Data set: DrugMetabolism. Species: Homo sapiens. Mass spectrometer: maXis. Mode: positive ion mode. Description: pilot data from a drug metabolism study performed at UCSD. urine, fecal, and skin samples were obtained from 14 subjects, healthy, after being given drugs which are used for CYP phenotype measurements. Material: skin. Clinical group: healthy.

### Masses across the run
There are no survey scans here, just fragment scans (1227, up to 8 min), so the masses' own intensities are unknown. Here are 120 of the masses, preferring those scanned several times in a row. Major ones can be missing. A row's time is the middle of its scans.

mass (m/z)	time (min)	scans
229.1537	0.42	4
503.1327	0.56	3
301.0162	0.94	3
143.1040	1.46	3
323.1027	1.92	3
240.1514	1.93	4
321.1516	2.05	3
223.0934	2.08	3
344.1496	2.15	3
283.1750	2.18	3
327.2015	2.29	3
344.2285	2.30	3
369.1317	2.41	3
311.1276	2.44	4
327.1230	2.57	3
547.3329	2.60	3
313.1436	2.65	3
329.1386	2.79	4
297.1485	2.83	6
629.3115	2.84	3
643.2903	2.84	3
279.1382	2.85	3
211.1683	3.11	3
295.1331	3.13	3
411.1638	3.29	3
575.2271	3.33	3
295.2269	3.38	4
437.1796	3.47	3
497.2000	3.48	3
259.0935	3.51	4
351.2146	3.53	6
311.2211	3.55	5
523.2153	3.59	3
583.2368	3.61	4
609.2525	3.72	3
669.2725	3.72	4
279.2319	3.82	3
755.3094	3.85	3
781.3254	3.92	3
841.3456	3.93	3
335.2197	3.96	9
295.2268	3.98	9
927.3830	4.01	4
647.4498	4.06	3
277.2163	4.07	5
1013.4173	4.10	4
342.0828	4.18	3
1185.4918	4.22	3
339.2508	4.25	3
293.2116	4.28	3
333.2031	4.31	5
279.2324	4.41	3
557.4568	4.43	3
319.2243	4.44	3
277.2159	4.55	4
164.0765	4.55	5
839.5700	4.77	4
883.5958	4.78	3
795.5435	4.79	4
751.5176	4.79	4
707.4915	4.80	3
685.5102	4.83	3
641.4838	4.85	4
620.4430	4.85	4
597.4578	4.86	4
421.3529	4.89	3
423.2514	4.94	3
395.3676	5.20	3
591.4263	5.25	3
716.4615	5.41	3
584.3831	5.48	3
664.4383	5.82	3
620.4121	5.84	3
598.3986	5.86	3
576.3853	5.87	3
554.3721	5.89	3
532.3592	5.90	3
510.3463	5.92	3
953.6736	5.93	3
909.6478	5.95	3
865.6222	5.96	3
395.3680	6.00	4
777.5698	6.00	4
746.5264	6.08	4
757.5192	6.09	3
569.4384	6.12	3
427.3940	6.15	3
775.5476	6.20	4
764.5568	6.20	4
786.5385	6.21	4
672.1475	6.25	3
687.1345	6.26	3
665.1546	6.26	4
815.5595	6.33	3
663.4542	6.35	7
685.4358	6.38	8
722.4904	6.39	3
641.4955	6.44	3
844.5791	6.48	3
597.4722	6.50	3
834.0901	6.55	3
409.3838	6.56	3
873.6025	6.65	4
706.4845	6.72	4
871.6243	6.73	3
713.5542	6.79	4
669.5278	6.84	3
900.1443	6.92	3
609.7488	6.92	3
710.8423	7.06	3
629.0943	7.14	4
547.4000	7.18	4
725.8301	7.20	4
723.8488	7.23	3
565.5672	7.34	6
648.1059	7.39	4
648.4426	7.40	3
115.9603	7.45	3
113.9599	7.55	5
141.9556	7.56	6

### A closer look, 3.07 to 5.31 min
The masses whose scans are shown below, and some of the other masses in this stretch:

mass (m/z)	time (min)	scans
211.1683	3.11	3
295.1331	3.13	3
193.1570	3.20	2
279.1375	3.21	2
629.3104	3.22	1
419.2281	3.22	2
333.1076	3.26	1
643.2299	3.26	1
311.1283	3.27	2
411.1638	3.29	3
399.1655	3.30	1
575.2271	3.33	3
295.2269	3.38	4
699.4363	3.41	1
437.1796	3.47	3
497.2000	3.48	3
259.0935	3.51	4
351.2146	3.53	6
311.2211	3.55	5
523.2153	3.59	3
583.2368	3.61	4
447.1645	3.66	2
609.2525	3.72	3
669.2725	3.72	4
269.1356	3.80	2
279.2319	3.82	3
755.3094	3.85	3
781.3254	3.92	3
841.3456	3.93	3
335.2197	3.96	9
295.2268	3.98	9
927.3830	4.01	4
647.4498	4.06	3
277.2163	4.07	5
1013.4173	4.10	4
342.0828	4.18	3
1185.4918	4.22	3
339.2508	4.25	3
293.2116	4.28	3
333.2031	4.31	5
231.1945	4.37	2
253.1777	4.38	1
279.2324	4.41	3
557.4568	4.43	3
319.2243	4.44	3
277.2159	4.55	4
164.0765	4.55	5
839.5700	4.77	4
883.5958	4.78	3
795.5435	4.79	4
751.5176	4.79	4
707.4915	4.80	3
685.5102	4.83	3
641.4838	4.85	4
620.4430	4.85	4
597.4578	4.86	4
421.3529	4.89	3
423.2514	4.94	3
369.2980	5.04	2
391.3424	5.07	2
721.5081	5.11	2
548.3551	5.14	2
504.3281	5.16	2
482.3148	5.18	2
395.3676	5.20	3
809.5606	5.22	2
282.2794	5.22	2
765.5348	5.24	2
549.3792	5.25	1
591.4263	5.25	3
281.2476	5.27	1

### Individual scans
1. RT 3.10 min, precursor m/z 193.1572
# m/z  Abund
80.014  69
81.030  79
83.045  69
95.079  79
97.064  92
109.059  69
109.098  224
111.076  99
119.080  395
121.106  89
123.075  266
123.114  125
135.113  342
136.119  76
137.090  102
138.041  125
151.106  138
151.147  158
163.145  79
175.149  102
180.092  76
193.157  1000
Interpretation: Best ion formula, uncertain: C13H21O+. Some main peaks are unassigned, so the spectrum may be mixed.

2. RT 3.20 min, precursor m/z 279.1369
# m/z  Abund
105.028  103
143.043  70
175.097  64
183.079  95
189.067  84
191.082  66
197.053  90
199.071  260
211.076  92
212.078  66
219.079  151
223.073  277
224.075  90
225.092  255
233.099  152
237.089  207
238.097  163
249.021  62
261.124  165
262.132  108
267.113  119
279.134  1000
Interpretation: Best ion formula, uncertain: C19H19O2+.

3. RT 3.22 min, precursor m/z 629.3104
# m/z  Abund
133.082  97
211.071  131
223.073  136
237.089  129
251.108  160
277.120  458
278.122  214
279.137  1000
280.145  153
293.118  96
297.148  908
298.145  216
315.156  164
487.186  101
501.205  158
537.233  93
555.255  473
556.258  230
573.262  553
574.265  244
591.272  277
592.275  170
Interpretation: Composition C38H45O8+; not identified further. A better scan would help confirm this. Estimated probability 0.97.

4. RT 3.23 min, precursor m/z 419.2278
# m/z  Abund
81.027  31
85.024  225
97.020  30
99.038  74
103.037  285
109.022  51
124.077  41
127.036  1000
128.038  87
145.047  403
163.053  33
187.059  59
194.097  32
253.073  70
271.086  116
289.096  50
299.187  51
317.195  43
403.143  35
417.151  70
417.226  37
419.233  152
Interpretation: Best ion formula, uncertain: C20H35O9+. A better scan would help confirm this. Some main peaks are unassigned, so the spectrum may be mixed.

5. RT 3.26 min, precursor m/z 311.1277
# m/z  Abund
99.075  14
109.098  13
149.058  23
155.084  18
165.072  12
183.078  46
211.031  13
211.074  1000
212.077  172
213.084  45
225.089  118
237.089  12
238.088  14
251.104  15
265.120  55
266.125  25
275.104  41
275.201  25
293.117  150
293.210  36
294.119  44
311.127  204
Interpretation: Likely formula C19H18O4 ([M+H]+, ion C19H19O4+). Estimated probability 0.74.
Candidates for C19H18O4 [M+H]+, with the chance of each: 0.07 O=C1CCc2ccc(O)c(c2)-c2cc(ccc2O)CCC(=O)C1 (in silico); 0.06 O=C1C=CC(O)Cc2ccc(O)c(c2)-c2cc(ccc2O)CC1; 0.87 not listed

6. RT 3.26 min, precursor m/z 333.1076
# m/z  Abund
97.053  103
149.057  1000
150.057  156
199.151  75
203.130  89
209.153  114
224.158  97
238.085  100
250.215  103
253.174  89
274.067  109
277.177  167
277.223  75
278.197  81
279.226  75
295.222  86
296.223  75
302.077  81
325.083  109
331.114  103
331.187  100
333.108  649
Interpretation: Elutes with scan 5, and the two masses fit one molecule, C19H18O4, as [M+H]+ there and [M+Na]+ here. So this ion is probably C19H18NaO4+.

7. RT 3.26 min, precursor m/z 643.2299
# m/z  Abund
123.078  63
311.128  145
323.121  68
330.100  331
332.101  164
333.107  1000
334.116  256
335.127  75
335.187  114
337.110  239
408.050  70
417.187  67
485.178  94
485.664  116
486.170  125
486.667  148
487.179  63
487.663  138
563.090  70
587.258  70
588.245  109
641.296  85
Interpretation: Elutes with scan 5, and together they fit one molecule, C19H18O4, as [M+H]+ there and [2M+Na]+ here. From this scan alone: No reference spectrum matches. No formula scored well.

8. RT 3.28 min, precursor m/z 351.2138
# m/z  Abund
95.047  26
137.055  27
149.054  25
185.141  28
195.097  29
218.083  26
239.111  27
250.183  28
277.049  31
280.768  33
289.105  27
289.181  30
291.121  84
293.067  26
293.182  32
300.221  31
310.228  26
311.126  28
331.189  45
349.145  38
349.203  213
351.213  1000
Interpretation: Best ion formula, uncertain: C18H32NaO5+. A better scan would help confirm this.

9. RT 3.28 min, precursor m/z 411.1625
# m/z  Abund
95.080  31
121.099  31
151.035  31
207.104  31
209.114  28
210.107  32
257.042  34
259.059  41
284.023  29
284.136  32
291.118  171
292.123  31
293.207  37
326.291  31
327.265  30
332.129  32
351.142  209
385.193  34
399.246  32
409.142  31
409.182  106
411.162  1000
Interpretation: Best ion formula, uncertain: C18H28NaO9+.

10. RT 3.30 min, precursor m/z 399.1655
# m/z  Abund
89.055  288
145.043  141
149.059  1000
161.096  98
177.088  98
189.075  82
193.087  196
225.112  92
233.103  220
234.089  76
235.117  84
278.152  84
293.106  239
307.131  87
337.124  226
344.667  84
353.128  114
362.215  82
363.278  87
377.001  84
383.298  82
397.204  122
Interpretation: Likely formula C19H26O9 ([M+H]+, ion C19H27O9+). A better scan would help confirm this. Estimated probability 0.88.
Candidates for C19H26O9 [M+H]+, with the chance of each: 0.10 O=C(CCC(=O)OCCOCCOC(=O)c1ccccc1)OCCOCCO (in silico); 0.03 O=C(O)CCC(=O)OCCOCCOCCOCCOC(=O)c1ccccc1 (in silico); 0.87 not listed

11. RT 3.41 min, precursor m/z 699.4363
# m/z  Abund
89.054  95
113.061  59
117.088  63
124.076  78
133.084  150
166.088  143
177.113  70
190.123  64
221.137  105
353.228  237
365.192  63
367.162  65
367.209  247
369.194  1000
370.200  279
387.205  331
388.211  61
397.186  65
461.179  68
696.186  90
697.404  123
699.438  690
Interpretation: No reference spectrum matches. No formula scored well. By mass alone: 113.061 C6H9O2+.

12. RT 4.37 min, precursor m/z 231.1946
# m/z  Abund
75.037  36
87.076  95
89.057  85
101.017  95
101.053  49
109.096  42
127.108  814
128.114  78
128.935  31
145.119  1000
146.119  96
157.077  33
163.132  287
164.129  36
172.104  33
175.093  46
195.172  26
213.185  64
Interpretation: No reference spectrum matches. No formula scored well. Precursor loses C5H8 to 163.132. By mass alone: 163.132 C8H19O3+.

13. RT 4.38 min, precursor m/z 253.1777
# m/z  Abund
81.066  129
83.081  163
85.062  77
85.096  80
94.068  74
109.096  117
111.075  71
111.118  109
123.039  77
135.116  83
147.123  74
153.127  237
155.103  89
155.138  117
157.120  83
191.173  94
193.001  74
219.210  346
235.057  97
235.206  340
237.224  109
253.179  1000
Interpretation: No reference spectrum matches. No formula scored well. By mass alone: 147.123 C5H15N4O+, 111.118 C8H15+.

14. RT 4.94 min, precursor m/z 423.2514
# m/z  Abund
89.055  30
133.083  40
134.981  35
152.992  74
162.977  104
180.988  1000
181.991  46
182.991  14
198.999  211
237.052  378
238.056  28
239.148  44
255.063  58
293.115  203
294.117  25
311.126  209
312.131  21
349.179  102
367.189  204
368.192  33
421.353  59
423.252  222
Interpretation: [M+H]+ of C20H39O7P, probably dibutyl 2-dibutoxyphosphorylbutanedioate, CCCCOC(=O)CC(C(=O)OCCCC)P(=O)(OCCCC)OCCCC. Estimated probability 0.76.
Candidates for C20H39O7P [M+H]+, with the chance of each: 0.76 dibutyl 2-dibutoxyphosphorylbutanedioate, CCCCOC(=O)CC(C(=O)OCCCC)P(=O)(OCCCC)OCCCC; 0.24 not listed

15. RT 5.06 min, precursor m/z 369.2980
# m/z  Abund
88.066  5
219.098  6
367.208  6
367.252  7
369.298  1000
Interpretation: Best ion formula, uncertain: C22H41O4+. A better scan would help confirm this.

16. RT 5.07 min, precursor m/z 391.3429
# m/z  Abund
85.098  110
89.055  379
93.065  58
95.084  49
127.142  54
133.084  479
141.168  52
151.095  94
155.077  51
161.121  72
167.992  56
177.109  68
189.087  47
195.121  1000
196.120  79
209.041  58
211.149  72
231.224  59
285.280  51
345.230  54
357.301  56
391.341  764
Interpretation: Likely formula C22H46O5 ([M+H]+, ion C22H47O5+). A better scan would help confirm this. Estimated probability 0.83.
Candidates for C22H46O5 [M+H]+, with the chance of each: 0.31 2-[2-[2-(2-tetradecoxyethoxy)ethoxy]ethoxy]ethanol, CCCCCCCCCCCCCCOCCOCCOCCOCCO; 0.06 2-[2-[2-(2-tetradecan-6-yloxyethoxy)ethoxy]ethoxy]ethanol, CCCCCCCCC(CCCCC)OCCOCCOCCOCCO; 0.05 2-[2-[2-(2-tetradecan-7-yloxyethoxy)ethoxy]ethoxy]ethanol, CCCCCCCC(CCCCCC)OCCOCCOCCOCCO; 0.03 2-[2-[2-(2-tetradecan-4-yloxyethoxy)ethoxy]ethoxy]ethanol, CCCCCCCCCCC(CCC)OCCOCCOCCOCCO; 0.55 not listed

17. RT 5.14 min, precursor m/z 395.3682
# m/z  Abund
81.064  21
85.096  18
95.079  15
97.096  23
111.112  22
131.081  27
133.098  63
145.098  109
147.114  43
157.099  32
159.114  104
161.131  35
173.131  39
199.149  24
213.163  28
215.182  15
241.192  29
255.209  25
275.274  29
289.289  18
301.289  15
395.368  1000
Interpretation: Best ion formula, uncertain: C29H47+. A better scan would help confirm this.

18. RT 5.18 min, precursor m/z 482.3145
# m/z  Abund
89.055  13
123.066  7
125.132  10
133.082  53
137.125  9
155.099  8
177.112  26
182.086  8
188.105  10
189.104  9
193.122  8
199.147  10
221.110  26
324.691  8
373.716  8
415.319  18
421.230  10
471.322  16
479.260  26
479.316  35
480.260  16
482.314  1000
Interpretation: Best ion formula, uncertain: C26H44NO7+. This spectrum alone may not be enough to confirm it.

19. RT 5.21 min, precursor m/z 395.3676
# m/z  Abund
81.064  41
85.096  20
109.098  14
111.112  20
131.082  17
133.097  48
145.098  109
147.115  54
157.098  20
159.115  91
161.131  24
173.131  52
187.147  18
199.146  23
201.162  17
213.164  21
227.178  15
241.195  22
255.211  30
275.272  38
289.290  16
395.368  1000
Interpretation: Best ion formula, uncertain: C29H47+. Estimated probability 0.88. Likely class: Steroids and steroid derivatives.
Candidates, with the chance of each: 0.19 Ikshusterol, CCC(CCC(C)C1CCC2C3C(O)C=C4CC(O)CCC4(C)C3CCC12C)C(C)C as [M+H-2H2O]+; 0.04 Stigmast-4-ene-3,6-diol, CCC(CCC(C)C1CCC2C3CC(O)C4=CC(O)CCC4(C)C3CCC12C)C(C)C as [M+H-2H2O]+; 0.04 CCC(CCC(C)C1CCC2C3C=CC4=CC=CCC4(C)C3CCC12C)C(C)C as [M+H]+; 0.73 not listed

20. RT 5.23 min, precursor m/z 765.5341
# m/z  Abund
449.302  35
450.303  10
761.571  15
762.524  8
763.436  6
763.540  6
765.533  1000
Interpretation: Best ion formula, uncertain: C38H78NaO13+. This ion alone may not settle the call.

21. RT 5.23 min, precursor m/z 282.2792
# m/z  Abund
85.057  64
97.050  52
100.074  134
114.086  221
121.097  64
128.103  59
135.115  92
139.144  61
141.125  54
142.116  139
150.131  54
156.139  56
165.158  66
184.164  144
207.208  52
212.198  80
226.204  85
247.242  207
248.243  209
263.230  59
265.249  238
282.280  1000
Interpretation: Likely the lipid FA 18:1 amide (C18H35NO, [M+H]+).

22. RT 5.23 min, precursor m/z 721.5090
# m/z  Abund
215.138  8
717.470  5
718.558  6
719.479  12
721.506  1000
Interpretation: Composition C36H74NaO12+; not identified further. This ion alone may not settle the call.

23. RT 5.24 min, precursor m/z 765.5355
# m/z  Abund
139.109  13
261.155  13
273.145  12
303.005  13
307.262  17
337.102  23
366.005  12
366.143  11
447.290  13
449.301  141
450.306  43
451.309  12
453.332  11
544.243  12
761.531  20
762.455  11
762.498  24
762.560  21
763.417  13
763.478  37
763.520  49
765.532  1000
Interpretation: Best ion formula, uncertain: C42H79NaO8P+. This ion alone may not settle the call.

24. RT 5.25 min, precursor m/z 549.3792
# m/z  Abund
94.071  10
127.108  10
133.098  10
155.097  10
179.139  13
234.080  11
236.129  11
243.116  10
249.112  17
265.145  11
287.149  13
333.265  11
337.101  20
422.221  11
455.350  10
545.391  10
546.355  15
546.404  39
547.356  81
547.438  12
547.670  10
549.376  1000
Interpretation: Best ion formula, uncertain: C32H53O7+. A better scan would help confirm this.

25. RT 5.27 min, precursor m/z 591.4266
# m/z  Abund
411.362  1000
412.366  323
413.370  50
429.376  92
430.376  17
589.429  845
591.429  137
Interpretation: Likely formula C35H58O7 ([M+H]+, ion C35H59O7+).

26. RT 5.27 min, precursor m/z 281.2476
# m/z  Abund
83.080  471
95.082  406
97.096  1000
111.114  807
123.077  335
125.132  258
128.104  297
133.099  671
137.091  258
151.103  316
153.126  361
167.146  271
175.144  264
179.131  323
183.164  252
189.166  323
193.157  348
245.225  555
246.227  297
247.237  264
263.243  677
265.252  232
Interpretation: Composition C18H33O2+; not identified further. A better scan would help confirm this. Some main peaks are unassigned, so the spectrum may be mixed.

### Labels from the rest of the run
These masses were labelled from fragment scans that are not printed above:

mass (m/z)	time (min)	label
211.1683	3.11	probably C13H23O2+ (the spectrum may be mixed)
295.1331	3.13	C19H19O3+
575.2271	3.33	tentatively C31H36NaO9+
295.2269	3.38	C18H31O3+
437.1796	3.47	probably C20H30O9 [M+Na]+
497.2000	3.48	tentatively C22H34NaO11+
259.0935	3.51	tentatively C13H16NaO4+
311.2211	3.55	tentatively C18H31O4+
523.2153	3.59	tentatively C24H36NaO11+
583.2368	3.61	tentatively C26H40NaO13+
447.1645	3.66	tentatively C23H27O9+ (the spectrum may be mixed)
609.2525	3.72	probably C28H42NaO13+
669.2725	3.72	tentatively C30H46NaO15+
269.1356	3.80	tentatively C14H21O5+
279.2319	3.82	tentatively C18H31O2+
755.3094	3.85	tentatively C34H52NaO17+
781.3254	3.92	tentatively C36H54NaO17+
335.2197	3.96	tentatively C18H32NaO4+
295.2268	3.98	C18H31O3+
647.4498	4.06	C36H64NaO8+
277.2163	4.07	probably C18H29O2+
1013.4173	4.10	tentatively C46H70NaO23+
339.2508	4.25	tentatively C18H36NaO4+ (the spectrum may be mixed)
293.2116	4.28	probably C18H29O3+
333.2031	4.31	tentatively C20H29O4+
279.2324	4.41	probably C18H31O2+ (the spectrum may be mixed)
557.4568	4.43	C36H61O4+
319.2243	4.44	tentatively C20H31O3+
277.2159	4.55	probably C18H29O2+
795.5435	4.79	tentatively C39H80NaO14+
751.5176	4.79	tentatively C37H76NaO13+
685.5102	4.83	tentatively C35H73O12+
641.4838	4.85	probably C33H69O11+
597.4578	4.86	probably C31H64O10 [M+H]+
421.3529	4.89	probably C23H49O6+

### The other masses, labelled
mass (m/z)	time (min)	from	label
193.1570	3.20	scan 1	tentatively C13H21O+ (the spectrum may be mixed)
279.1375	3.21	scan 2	tentatively C19H19O2+
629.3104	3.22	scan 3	probably C38H45O8+
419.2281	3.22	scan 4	tentatively C20H35O9+ (the spectrum may be mixed)
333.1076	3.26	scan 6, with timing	probably [M+Na]+ of the molecule that gives 311.1283 (C19H18O4)
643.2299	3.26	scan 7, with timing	probably [2M+Na]+ of the molecule that gives 311.1283 (C19H18O4)
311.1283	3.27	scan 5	probably C19H18O4 [M+H]+
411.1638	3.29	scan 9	tentatively C18H28NaO9+
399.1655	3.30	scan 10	probably C19H26O9 [M+H]+
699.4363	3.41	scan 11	unknown
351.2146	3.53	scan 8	tentatively C18H32NaO5+
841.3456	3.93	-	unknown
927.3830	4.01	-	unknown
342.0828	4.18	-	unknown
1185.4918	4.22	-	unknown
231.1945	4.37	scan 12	unknown
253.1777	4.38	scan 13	unknown
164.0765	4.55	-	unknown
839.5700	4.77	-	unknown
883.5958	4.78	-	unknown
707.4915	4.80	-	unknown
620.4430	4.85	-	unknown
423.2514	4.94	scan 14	likely dibutyl 2-dibutoxyphosphorylbutanedioate, C20H39O7P [M+H]+, usually a lab contaminant
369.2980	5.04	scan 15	tentatively C22H41O4+
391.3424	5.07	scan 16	probably C22H46O5 [M+H]+
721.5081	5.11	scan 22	probably C36H74NaO12+
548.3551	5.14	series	likely a PEG-type polymer or detergent, one of a series with steps of C2H4O
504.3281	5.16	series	likely a PEG-type polymer or detergent, one of a series with steps of C2H4O
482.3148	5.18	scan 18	tentatively C26H44NO7+, in a PEG-type series, so probably a contaminant
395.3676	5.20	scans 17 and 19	tentatively C29H47+
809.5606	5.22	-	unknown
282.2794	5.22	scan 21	likely FA 18:1 amide, C18H35NO [M+H]+, usually a lab contaminant
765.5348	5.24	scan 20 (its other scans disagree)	tentatively C38H78NaO13+
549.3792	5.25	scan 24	tentatively C32H53O7+
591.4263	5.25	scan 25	probably C35H58O7 [M+H]+
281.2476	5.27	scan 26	probably C18H33O2+ (the spectrum may be mixed)

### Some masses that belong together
- At 3.27 min, 3 masses probably come from one molecule, C19H18O4: 311.1283 [M+H]+, 333.1076 [M+Na]+ and 643.2299 [2M+Na]+.